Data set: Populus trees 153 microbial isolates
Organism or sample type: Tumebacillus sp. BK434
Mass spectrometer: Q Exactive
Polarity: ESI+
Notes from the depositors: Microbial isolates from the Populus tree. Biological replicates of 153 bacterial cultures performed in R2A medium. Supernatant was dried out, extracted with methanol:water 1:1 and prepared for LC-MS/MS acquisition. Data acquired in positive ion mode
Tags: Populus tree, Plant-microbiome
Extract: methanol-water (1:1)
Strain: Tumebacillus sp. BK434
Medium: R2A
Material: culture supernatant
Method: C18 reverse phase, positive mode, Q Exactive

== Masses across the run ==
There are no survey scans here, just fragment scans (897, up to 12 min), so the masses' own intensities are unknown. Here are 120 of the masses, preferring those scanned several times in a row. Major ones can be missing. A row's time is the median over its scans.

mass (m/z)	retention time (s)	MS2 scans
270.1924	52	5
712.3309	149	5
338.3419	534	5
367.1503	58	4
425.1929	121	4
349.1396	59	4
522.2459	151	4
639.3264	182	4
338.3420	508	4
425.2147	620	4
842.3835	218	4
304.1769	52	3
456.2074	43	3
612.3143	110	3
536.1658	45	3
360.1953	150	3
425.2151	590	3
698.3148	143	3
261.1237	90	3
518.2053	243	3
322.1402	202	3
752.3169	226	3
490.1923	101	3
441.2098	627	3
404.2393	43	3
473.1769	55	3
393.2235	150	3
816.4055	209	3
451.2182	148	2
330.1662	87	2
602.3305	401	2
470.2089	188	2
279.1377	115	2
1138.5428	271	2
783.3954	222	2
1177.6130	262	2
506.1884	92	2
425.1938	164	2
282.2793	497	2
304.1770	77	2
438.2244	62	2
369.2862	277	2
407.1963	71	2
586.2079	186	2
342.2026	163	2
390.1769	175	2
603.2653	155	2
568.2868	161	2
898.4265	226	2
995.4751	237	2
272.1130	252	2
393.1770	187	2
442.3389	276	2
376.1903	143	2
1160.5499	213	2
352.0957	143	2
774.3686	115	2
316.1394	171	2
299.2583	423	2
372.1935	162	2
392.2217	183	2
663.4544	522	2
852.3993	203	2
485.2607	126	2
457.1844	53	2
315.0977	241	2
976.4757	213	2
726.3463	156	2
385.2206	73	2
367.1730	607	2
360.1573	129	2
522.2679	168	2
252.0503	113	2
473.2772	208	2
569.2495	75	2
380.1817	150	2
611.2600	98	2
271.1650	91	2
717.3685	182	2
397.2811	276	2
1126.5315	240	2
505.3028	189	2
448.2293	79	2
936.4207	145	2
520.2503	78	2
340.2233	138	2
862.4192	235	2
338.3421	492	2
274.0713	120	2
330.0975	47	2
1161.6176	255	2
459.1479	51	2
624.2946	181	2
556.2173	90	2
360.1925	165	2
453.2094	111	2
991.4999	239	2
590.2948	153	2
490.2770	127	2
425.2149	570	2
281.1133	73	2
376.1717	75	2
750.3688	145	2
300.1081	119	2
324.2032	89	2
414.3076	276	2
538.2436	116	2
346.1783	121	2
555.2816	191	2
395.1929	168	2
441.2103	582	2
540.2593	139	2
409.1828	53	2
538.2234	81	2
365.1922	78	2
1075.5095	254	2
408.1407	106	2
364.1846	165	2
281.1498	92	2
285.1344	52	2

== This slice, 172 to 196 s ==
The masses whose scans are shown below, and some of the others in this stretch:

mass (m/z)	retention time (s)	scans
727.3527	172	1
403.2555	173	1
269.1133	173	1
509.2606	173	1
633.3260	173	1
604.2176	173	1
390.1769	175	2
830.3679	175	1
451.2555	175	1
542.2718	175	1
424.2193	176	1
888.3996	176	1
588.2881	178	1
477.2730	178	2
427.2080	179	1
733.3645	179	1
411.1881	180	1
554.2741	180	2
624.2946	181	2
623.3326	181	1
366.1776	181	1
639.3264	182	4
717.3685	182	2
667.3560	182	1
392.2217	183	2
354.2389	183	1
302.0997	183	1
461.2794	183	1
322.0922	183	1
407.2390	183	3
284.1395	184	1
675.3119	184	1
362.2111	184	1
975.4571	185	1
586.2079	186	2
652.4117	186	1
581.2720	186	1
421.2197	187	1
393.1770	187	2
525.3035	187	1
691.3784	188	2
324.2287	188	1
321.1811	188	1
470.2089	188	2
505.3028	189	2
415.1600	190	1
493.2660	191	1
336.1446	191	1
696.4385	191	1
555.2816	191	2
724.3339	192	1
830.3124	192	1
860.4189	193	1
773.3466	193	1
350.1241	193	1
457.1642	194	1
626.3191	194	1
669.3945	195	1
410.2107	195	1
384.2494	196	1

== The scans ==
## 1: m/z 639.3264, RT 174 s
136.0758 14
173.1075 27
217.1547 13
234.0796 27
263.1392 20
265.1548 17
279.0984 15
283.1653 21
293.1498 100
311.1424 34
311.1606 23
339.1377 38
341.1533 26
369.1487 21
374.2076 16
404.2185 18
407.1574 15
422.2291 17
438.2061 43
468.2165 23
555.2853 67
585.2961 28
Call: Precursor loses 3 H2O to 585.2961. Fragments with one fitting formula: 173.1075 C11H13N2+, 136.0758 C8H10NO+. Formula: undetermined. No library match.

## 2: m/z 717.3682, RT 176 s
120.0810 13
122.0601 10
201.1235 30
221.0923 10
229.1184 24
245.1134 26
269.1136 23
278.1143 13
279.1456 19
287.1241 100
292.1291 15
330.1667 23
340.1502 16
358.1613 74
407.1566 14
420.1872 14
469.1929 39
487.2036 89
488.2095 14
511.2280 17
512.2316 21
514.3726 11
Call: Ion formula probably C31H53N6O13+. A better scan would help confirm this.
Peak formulas, by exact mass:
512.2316 C19H36N4O12+•
511.2280 C24H35N2O10+
487.2036 C20H31N4O10+
358.1613 C15H24N3O7+
340.1502 C15H22N3O6+
330.1667 C14H24N3O6+
292.1291 C14H18N3O4+
287.1241 C12H19N2O6+
279.1456 C13H19N4O3+
278.1143 C13H16N3O4+
269.1136 C12H17N2O5+
245.1134 C10H17N2O5+
229.1184 C10H17N2O4+
221.0923 C11H13N2O3+
201.1235 C9H17N2O3+
122.0601 C7H8NO+
120.0810 C8H10N+

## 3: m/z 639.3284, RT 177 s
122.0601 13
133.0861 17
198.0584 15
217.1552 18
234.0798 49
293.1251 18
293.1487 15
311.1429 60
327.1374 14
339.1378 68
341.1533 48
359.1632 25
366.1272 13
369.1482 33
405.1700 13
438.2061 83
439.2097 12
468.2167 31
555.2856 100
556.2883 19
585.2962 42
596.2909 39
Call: Precursor loses 3 H2O to 585.2962. Fragments with one fitting formula: 133.0861 C6H13O3+, 122.0601 C7H8NO+. Often a marker: 133.0861 (polyethylene glycol unit); isomers are possible. Formula: undetermined. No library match.

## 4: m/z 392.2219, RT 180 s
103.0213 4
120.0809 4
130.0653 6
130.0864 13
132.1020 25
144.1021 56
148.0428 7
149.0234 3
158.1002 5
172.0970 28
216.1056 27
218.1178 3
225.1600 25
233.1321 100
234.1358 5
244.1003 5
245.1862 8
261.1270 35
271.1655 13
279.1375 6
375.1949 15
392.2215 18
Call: C17H34N3O5S+; most likely C17H33N3O5S as [M+H]+. No structure assigned.
Peak formulas, by exact mass:
392.2215 C17H34N3O5S+ (precursor)
375.1949 C17H31N2O5S+ loss of NH3
279.1375 C11H23N2O4S+ loss of C6H11NO
271.1655 C13H23N2O4+ loss of C4H11NOS
261.1270 C11H21N2O3S+ loss of C6H13NO2
245.1862 C12H25N2O3+ loss of C5H9NO2S
244.1003 C11H18NO3S+ loss of C6H16N2O2
233.1321 C10H21N2O2S+ loss of C7H13NO3
225.1600 C12H21N2O2+ loss of C5H13NO3S
216.1056 C10H18NO2S+ loss of C7H16N2O3
172.0970 C8H14NO3+
158.1002 C8H16NS+
148.0428 C5H10NO2S+
144.1021 C7H14NO2+
132.1020 C6H14NO2+
130.0864 C6H12NO2+
130.0653 C9H8N+

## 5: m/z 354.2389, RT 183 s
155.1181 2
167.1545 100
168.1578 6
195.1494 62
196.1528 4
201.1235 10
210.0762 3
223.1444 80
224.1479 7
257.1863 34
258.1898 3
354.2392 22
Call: C18H32N3O4+; most likely C18H31N3O4 as [M+H]+. No structure assigned. Class: Carboxylic acids and derivatives.
Peak formulas, by exact mass:
354.2392 C18H32N3O4+ (precursor)
257.1863 C13H25N2O3+ loss of C5H7NO
223.1444 C12H19N2O2+ loss of C6H13NO2
201.1235 C9H17N2O3+ loss of C9H15NO
195.1494 C11H19N2O+ loss of C7H13NO3
167.1545 C10H19N2+ loss of C8H13NO4

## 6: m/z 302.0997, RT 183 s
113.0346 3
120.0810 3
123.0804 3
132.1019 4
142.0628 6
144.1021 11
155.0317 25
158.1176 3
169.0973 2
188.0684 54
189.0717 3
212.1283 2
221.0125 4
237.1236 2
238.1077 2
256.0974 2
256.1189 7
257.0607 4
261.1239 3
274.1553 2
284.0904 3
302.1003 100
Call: C14H17NNaO5+; most likely C14H17NO5 as [M+Na]+. No structure assigned. Class: Carboxylic acids and derivatives.
Peak formulas, by exact mass:
302.1003 C14H17NNaO5+ (precursor)
284.0904 C14H15NNaO4+ loss of H2O
238.1077 C12H16NO4+ loss of C2HNaO
188.0684 C9H11NNaO2+ loss of C5H6O3
155.0317 C5H8NaO4+ loss of C9H9NO
144.1021 C7H14NO2+ loss of C7H3NaO3
142.0628 C8H9NNa+ loss of C6H8O5
132.1019 C6H14NO2+ loss of C8H3NaO3
123.0804 C8H11O+ loss of C6H6NNaO4
120.0810 C8H10N+ loss of C6H7NaO5

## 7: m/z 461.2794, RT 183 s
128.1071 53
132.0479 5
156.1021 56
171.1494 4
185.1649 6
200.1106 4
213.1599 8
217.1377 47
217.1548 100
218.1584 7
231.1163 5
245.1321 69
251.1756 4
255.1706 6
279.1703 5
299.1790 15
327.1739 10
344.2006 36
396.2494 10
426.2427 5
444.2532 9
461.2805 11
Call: C21H41N4O5S+; most likely C21H40N4O5S as [M+H]+. No structure assigned.
Peak formulas, by exact mass:
461.2805 C21H41N4O5S+ (precursor)
444.2532 C21H38N3O5S+ loss of NH3
426.2427 C21H36N3O4S+ loss of H2O + NH3
396.2494 C20H34N3O5+
344.2006 C16H30N3O3S+ loss of C5H11NO2
327.1739 C16H27N2O3S+ loss of C5H14N2O2
299.1790 C15H27N2O2S+ loss of C6H14N2O3
279.1703 C15H23N2O3+
255.1706 C13H23N2O3+
251.1756 C14H23N2O2+
217.1548 C10H21N2O3+
217.1377 C10H21N2OS+
213.1599 C11H21N2O2+
200.1106 C10H18NOS+
185.1649 C10H21N2O+
171.1494 C9H19N2O+
156.1021 C8H14NO2+
132.0479 C5H10NOS+
128.1071 C7H14NO+

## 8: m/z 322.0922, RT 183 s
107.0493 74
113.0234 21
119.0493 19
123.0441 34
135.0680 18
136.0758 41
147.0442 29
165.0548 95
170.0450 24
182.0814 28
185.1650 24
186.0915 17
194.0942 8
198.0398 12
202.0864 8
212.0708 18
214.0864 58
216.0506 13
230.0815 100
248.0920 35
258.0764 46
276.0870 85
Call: The ion is C15H16NO7+.
Peak formulas, by exact mass:
276.0870 C14H14NO5+ loss of CH2O2
258.0764 C14H12NO4+ loss of CH2O2 + H2O
248.0920 C13H14NO4+ loss of C2H2O3
230.0815 C13H12NO3+ loss of C2H4O4
216.0506 C8H10NO6+ loss of C7H6O
214.0864 C13H12NO2+ loss of C2H4O5
212.0708 C13H10NO2+ loss of C2H6O5
202.0864 C12H12NO2+ loss of C3H4O5
198.0398 C8H8NO5+ loss of C7H8O2
186.0915 C12H12NO+ loss of C3H4O6
182.0814 C9H12NO3+ loss of C6H4O4
170.0450 C7H8NO4+ loss of C8H8O3
165.0548 C9H9O3+ loss of C6H7NO4
147.0442 C9H7O2+ loss of C6H9NO5
136.0758 C8H10NO+ loss of C7H6O6
135.0680 C8H9NO+•
123.0441 C7H7O2+ loss of C8H9NO5
119.0493 C8H7O+
113.0234 C5H5O3+
107.0493 C7H7O+

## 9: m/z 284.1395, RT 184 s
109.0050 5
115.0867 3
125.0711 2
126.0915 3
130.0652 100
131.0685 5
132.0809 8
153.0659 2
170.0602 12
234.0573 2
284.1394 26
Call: [M+H]+, C16H17N3O2, O=C1NC(Cc2c[nH]c3ccccc23)C(=O)N2CCCC12, cyclo(L-Trp-L-Pro) [level 2]. Class: Carboxylic acids and derivatives.
Peak formulas, by exact mass:
284.1394 C16H18N3O2+ (precursor)
170.0602 C11H8NO+ loss of C5H10N2O
153.0659 C7H9N2O2+ from *C1NC(=O)C2CCCN2C1=O
132.0809 C9H10N+ from *Cc1c[nH]c2ccccc12
130.0652 C9H8N+ indolylmethyl (quinolinium)
125.0711 C6H9N2O+ loss of C10H9NO
115.0867 C5H11N2O+ loss of C11H7NO

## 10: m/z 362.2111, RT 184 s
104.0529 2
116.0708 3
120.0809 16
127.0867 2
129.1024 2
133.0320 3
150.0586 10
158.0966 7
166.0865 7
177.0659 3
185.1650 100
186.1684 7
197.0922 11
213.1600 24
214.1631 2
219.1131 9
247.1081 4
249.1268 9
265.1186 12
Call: C16H32N3O4S+; most likely C16H31N3O4S as [M+H]+. No structure assigned. Class: Polypeptides.
Peak formulas, by exact mass:
249.1268 C10H21N2O3S+ loss of C6H11NO
213.1600 C11H21N2O2+ loss of C5H11NO2S
197.0922 C9H13N2O3+
185.1650 C10H21N2O+ loss of C6H11NO3S
166.0865 C9H12NO2+
158.0966 C11H12N+
150.0586 C5H12NO2S+
120.0809 C8H10N+

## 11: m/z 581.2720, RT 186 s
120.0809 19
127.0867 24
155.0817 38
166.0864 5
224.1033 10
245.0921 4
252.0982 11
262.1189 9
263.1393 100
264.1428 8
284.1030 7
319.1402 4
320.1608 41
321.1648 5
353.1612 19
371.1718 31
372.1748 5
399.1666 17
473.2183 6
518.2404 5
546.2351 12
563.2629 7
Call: C29H37N6O7+; most likely C29H36N6O7 as [M+H]+. No structure assigned. Class: Polypeptides.
Peak formulas, by exact mass:
563.2629 C29H35N6O6+ loss of H2O
546.2351 C29H32N5O6+ loss of H2O + NH3
518.2404 C28H32N5O5+ loss of CH5NO2
473.2183 C27H29N4O4+ loss of C2H8N2O3
399.1666 C20H23N4O5+ loss of C9H14N2O2
371.1718 C19H23N4O4+
320.1608 C16H22N3O4+
319.1402 C15H19N4O4+
284.1030 C15H14N3O3+
263.1393 C14H19N2O3+
262.1189 C13H16N3O3+
252.0982 C11H14N3O4+
224.1033 C10H14N3O3+
166.0864 C9H12NO2+
155.0817 C7H11N2O2+
127.0867 C6H11N2O+
120.0809 C8H10N+
Chance of each structure for C29H36N6O7 [M+H]+:
0.10 NC(=O)CC(NC(=O)C(N)Cc1ccccc1)C(=O)NCC(=O)N1CCCC1C(=O)NC(Cc1ccccc1)C(=O)O (in silico)
0.90 something else

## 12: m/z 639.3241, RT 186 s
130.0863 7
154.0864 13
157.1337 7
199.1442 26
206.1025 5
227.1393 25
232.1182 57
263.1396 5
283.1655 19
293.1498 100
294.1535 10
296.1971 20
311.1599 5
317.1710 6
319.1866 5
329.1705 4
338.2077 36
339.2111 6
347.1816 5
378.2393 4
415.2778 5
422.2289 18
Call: Fragments with one fitting formula: 157.1337 C8H17N2O+, 154.0864 C8H12NO2+, 130.0863 C6H12NO2+. Formula: undetermined. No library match.

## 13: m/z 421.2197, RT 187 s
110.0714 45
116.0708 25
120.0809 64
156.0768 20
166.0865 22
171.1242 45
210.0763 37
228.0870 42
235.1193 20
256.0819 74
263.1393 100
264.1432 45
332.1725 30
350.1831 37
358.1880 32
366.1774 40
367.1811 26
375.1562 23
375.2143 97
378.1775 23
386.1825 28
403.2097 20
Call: Precursor loses H2O to 403.2097, H2O + NH3 to 386.1825, CH2O2 to 375.2143. Fragments with one fitting formula: 171.1242 C7H15N4O+, 156.0768 C6H10N3O2+, 120.0809 C8H10N+, 116.0708 C5H10NO2+, 110.0714 C5H8N3+. Often a marker: 120.0809 (phenylalanine immonium), 110.0714 (histidine immonium); isomers are possible. Formula: undetermined. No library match.

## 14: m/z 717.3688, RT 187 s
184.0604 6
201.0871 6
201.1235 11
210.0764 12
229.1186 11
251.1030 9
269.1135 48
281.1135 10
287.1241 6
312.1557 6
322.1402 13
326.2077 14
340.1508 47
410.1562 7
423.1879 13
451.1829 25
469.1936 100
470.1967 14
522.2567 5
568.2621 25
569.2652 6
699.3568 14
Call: Ion formula probably C31H53N6O13+.
Peak formulas, by exact mass:
699.3568 C31H51N6O12+ loss of H2O
568.2621 C25H38N5O10+ loss of C6H15NO3
410.1562 C18H24N3O8+
340.1508 C15H22N3O6+
326.2077 C16H28N3O4+
322.1402 C15H20N3O5+
312.1557 C14H22N3O5+
287.1241 C12H19N2O6+
281.1135 C13H17N2O5+
269.1135 C12H17N2O5+
251.1030 C12H15N2O4+
229.1186 C10H17N2O4+
210.0764 C10H12NO4+
201.1235 C9H17N2O3+
201.0871 C8H13N2O4+
184.0604 C8H10NO4+

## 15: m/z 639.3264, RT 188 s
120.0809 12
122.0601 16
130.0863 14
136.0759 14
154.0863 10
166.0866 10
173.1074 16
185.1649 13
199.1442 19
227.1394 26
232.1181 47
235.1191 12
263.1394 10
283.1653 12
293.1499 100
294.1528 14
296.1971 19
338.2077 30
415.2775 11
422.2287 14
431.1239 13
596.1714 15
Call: Fragments with one fitting formula: 173.1074 C11H13N2+, 154.0863 C8H12NO2+, 136.0759 C8H10NO+, 130.0863 C6H12NO2+, 122.0601 C7H8NO+, 120.0809 C8H10N+. Formula: undetermined. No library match.

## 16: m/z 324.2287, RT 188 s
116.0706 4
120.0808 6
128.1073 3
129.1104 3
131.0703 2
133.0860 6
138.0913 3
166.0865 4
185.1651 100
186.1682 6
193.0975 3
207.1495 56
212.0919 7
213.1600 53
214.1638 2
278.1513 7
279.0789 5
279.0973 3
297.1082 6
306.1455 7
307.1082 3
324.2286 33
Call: Fragments with one fitting formula: 133.0860 C6H13O3+, 120.0808 C8H10N+. Candidate ion formulas, none certain: C17H30N3O3+ 0.43. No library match.

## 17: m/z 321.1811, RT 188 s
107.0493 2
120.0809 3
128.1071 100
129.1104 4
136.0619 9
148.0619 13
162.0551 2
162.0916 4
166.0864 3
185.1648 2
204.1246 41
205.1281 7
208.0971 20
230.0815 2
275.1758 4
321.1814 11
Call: C17H25N2O4+; most likely C17H24N2O4 as [M+H]+. No structure assigned. Class: Carboxylic acids and derivatives.
Peak formulas, by exact mass:
321.1814 C17H25N2O4+ (precursor)
275.1758 C16H23N2O2+ loss of CH2O2
208.0971 C11H14NO3+ loss of C6H11NO
162.0916 C10H12NO+ loss of C7H13NO3
128.1071 C7H14NO+ loss of C10H11NO3

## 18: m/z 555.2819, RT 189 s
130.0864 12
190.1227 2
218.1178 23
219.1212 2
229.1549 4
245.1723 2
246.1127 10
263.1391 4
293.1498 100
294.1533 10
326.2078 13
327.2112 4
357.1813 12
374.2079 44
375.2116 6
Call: Ion formula probably C29H39N4O7+.
Peak formulas, by exact mass:
374.2079 C20H28N3O4+ loss of C9H11NO3
357.1813 C20H25N2O4+ loss of C9H14N2O3
326.2078 C16H28N3O4+
293.1498 C15H21N2O4+
246.1127 C14H16NO3+
229.1549 C11H21N2O3+
218.1178 C13H16NO2+
130.0864 C6H12NO2+

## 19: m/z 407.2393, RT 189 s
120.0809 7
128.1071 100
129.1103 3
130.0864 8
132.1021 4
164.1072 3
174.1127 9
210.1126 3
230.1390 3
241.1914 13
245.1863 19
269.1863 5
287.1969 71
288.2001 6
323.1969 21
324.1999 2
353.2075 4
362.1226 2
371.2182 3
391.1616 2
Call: C18H35N2O8+; most likely C18H34N2O8 as [M+H]+. No structure assigned.
Peak formulas, by exact mass:
323.1969 C17H27N2O4+
287.1969 C14H27N2O4+ loss of C4H8O4
269.1863 C14H25N2O3+ loss of C4H10O5
245.1863 C12H25N2O3+ loss of C6H10O5
241.1914 C13H25N2O2+ loss of C5H10O6
174.1127 C8H16NO3+
130.0864 C6H12NO2+
128.1071 C7H14NO+
120.0809 C8H10N+

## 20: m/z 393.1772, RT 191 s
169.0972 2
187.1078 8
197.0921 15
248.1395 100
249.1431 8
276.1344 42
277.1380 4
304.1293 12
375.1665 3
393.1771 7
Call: Ion formula probably C18H25N4O6+.
Peak formulas, by exact mass:
393.1771 C18H25N4O6+ (precursor)
304.1293 C15H18N3O4+ loss of C3H7NO2
276.1344 C14H18N3O3+ loss of C4H7NO3
248.1395 C13H18N3O2+ loss of C5H7NO4
197.0921 C9H13N2O3+ loss of C9H12N2O3
187.1078 C8H15N2O3+

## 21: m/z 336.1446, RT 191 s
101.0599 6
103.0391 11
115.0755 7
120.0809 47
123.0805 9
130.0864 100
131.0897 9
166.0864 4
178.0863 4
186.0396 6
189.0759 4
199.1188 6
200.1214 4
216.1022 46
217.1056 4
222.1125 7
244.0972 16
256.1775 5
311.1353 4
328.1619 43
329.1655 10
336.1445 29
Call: The ion is C17H22NO6+. A better scan would help confirm this.
Peak formulas, by exact mass:
336.1445 C17H22NO6+ (precursor)
244.0972 C14H14NO3+ loss of C3H8O3
222.1125 C12H16NO3+ loss of C5H6O3
216.1022 C13H14NO2+ loss of C4H8O4
186.0396 C7H8NO5+ loss of C10H14O
166.0864 C9H12NO2+ loss of C8H10O4
130.0864 C6H12NO2+
123.0805 C8H11O+
120.0809 C8H10N+
115.0755 C6H11O2+
103.0391 C4H7O3+
101.0599 C5H9O2+

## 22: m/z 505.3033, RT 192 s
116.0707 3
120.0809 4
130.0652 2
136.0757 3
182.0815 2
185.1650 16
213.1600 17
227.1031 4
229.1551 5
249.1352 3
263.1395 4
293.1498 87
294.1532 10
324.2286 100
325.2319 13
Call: C26H41N4O6+; most likely C26H40N4O6 as [M+H]+. No structure assigned. A better scan would help confirm this.
Peak formulas, by exact mass:
324.2286 C17H30N3O3+ loss of C9H11NO3
293.1498 C15H21N2O4+
229.1551 C11H21N2O3+
227.1031 C10H15N2O4+
213.1600 C11H21N2O2+
185.1650 C10H21N2O+

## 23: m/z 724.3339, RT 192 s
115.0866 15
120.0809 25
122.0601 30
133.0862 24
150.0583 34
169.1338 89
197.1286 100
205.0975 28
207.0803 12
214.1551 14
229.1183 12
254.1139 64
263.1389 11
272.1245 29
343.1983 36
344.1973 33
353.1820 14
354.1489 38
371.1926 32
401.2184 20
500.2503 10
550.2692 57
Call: Fragments with one fitting formula: 169.1338 C9H17N2O+, 133.0862 C6H13O3+, 122.0601 C7H8NO+, 120.0809 C8H10N+, 115.0866 C5H11N2O+. Often a marker: 133.0862 (polyethylene glycol unit), 120.0809 (phenylalanine immonium); isomers are possible. Formula: undetermined. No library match.

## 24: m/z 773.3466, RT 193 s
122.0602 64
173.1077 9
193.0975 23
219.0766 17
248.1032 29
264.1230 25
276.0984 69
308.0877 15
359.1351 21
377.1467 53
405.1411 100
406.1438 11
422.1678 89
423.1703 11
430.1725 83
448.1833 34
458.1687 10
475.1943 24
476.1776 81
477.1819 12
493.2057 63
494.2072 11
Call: Fragments with one fitting formula: 173.1077 C11H13N2+, 122.0602 C7H8NO+. Formula: undetermined. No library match.

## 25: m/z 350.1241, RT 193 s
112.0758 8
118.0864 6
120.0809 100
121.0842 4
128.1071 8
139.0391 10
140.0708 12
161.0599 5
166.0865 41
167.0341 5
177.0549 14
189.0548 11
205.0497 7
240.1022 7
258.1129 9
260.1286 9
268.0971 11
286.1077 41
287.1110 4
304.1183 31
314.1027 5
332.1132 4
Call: C17H20NO7+; most likely C17H19NO7 as [M+H]+. No structure assigned. Class: Carboxylic acids and derivatives.
Peak formulas, by exact mass:
314.1027 C17H16NO5+ loss of 2 H2O
304.1183 C16H18NO5+ loss of CH2O2
286.1077 C16H16NO4+ loss of CH2O2 + H2O
268.0971 C16H14NO3+
260.1286 C15H18NO3+ loss of C2H2O4
258.1129 C15H16NO3+ loss of C2H4O4
240.1022 C15H14NO2+ loss of C2H6O5
205.0497 C11H9O4+ loss of C6H11NO3
189.0548 C11H9O3+ loss of C6H11NO4
177.0549 C10H9O3+ loss of C7H11NO4
167.0341 C8H7O4+ loss of C9H13NO3
166.0865 C9H12NO2+ loss of C8H8O5
161.0599 C10H9O2+ loss of C7H11NO5
140.0708 C7H10NO2+
139.0391 C7H7O3+
128.1071 C7H14NO+
120.0809 C8H10N+
118.0864 C5H12NO2+
112.0758 C6H10NO+

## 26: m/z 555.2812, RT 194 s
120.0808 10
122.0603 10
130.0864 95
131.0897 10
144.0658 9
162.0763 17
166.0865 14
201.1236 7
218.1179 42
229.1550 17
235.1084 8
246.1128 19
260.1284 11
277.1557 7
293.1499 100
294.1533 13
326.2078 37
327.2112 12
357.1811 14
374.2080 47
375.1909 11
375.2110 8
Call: Ion formula probably C29H39N4O7+.
Peak formulas, by exact mass:
375.1909 C20H27N2O5+ loss of C9H12N2O2
374.2080 C20H28N3O4+ loss of C9H11NO3
357.1811 C20H25N2O4+ loss of C9H14N2O3
326.2078 C16H28N3O4+
293.1499 C15H21N2O4+
277.1557 C15H21N2O3+
260.1284 C15H18NO3+
246.1128 C14H16NO3+
235.1084 C12H15N2O3+
229.1550 C11H21N2O3+
218.1179 C13H16NO2+
201.1236 C9H17N2O3+
166.0865 C9H12NO2+
162.0763 C6H12NO4+
144.0658 C6H10NO3+
130.0864 C6H12NO2+
122.0603 C7H8NO+
120.0808 C8H10N+

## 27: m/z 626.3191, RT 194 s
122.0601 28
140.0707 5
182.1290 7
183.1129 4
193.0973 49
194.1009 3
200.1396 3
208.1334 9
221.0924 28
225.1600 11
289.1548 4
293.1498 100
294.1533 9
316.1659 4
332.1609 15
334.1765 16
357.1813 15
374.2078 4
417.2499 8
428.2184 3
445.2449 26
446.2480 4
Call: Ion formula probably C32H44N5O8+.
Peak formulas, by exact mass:
445.2449 C23H33N4O5+ loss of C9H11NO3
357.1813 C20H25N2O4+
334.1765 C17H24N3O4+
332.1609 C17H22N3O4+
293.1498 C15H21N2O4+
289.1548 C16H21N2O3+
225.1600 C12H21N2O2+
221.0924 C11H13N2O3+
208.1334 C12H18NO2+
193.0973 C10H13N2O2+
183.1129 C9H15N2O2+
182.1290 C9H16N3O+
140.0707 C7H10NO2+
122.0601 C7H8NO+

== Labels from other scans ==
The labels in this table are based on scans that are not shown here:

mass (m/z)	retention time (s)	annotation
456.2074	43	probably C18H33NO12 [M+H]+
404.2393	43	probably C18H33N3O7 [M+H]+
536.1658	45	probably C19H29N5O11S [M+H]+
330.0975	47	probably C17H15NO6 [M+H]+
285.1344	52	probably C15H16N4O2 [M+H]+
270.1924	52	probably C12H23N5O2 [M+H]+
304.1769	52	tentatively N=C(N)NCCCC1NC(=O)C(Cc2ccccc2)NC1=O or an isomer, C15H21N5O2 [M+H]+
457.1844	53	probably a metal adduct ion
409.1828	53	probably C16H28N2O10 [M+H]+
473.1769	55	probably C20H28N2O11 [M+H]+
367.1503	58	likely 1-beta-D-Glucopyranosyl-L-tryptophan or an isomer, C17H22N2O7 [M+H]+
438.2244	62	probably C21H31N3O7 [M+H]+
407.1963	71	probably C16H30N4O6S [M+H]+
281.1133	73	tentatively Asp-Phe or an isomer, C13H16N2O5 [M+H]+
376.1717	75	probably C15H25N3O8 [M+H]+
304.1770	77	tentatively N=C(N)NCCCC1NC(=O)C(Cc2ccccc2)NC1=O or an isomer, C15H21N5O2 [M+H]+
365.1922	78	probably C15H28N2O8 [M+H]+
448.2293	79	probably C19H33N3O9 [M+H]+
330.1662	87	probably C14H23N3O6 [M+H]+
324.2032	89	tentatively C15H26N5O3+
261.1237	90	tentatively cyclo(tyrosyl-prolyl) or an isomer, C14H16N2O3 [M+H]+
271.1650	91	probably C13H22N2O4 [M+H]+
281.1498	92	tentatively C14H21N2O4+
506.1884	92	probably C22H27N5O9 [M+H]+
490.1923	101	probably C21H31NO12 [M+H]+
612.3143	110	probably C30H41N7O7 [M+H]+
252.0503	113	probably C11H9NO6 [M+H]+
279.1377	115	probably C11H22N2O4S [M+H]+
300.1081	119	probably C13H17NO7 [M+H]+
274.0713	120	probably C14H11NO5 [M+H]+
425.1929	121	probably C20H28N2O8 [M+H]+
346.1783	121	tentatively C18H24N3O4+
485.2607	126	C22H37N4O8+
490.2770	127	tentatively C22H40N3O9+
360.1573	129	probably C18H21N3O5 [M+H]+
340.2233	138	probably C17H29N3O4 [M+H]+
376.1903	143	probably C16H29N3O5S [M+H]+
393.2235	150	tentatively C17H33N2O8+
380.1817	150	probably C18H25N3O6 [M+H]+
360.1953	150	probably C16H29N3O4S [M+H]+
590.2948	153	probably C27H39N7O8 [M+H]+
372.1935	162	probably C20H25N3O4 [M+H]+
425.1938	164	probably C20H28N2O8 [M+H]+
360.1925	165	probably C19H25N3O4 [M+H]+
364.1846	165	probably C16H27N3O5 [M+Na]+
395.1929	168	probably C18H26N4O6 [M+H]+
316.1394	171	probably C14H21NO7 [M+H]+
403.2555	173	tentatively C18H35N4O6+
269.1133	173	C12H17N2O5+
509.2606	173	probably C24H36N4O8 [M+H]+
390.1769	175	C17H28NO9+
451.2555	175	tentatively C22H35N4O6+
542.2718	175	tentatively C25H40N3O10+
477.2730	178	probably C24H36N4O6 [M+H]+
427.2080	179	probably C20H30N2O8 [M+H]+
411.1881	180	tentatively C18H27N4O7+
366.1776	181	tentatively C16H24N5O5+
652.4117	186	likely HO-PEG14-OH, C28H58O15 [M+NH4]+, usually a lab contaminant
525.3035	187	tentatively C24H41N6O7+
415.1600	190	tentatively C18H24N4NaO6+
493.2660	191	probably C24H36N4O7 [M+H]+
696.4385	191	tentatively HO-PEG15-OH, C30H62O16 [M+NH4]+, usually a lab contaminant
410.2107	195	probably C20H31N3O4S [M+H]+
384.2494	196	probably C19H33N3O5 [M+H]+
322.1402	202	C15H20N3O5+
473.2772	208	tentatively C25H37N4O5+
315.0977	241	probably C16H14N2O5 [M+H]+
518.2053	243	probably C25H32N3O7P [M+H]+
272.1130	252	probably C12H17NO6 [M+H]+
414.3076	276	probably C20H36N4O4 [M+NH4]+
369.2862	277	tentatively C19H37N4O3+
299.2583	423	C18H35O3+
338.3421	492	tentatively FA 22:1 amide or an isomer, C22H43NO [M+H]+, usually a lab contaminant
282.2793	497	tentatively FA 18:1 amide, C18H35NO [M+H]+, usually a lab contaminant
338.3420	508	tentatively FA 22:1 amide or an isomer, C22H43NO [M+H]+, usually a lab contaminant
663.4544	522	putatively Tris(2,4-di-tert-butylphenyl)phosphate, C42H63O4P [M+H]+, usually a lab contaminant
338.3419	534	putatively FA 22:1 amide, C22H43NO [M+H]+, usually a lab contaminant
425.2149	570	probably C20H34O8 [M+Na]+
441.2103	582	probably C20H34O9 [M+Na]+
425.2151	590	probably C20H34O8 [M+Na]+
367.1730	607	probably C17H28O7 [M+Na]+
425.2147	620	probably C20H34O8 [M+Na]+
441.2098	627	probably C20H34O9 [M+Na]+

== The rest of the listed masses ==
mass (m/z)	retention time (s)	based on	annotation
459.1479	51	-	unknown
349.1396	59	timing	probably [M+H-H2O]+ of the molecule that gives 367.1503 (likely 1-beta-D-Glucopyranosyl-L-tryptophan or an isomer)
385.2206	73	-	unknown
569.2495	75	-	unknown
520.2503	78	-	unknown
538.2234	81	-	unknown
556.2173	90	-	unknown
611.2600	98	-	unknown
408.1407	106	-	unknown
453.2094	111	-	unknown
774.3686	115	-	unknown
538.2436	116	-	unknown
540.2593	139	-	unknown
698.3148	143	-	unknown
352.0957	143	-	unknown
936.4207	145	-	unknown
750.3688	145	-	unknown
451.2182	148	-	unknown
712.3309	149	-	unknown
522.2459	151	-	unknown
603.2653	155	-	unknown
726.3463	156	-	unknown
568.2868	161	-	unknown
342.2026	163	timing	probably [M+H]+ of the molecule that gives 364.1846 (C16H27N3O5)
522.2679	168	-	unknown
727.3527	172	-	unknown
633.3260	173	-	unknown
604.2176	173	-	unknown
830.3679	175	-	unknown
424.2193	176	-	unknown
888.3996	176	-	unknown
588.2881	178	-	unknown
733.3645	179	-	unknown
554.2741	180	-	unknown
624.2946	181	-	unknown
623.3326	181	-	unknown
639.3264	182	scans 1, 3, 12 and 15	unknown
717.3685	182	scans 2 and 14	tentatively C31H53N6O13+
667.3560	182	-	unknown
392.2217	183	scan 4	probably C17H33N3O5S [M+H]+
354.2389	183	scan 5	probably C18H31N3O4 [M+H]+
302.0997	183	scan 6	probably C14H17NO5 [M+Na]+
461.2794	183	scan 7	probably C21H40N4O5S [M+H]+
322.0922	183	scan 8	C15H16NO7+
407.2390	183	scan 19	probably C18H34N2O8 [M+H]+
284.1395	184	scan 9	putatively cyclo(L-Trp-L-Pro), C16H17N3O2 [M+H]+
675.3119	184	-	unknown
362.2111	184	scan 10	probably C16H31N3O4S [M+H]+
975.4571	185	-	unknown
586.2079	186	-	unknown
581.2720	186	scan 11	probably C29H36N6O7 [M+H]+
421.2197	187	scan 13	unknown
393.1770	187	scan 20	tentatively C18H25N4O6+
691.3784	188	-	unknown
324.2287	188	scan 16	unknown
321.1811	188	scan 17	probably C17H24N2O4 [M+H]+
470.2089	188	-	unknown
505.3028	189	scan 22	probably C26H40N4O6 [M+H]+
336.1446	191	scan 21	probably C17H22NO6+
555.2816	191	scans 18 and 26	tentatively C29H39N4O7+
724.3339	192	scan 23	unknown
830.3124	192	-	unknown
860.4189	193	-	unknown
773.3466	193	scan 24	unknown
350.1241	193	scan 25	probably C17H19NO7 [M+H]+
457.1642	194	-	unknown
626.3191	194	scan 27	tentatively C32H44N5O8+
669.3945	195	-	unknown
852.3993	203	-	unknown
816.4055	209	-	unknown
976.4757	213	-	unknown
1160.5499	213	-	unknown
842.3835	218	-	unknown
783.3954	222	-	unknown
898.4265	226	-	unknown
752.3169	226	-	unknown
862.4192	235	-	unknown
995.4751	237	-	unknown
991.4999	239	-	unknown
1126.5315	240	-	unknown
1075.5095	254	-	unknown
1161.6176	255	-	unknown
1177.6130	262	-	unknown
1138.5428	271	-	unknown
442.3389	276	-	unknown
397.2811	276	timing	probably [M+H]+ of the molecule that gives 414.3076 (C20H36N4O4)
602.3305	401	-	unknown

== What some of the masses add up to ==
- At 58 s, 2 masses probably come from one molecule, likely 1-beta-D-Glucopyranosyl-L-tryptophan or an isomer (C17H22N2O7): 367.1503 [M+H]+ and 349.1396 [M+H-H2O]+.
- At 165 s, 2 masses probably come from one molecule, C16H27N3O5: 364.1846 [M+Na]+ and 342.2026 [M+H]+.
- At 276 s, 2 masses probably come from one molecule, C20H36N4O4: 414.3076 [M+NH4]+ and 397.2811 [M+H]+.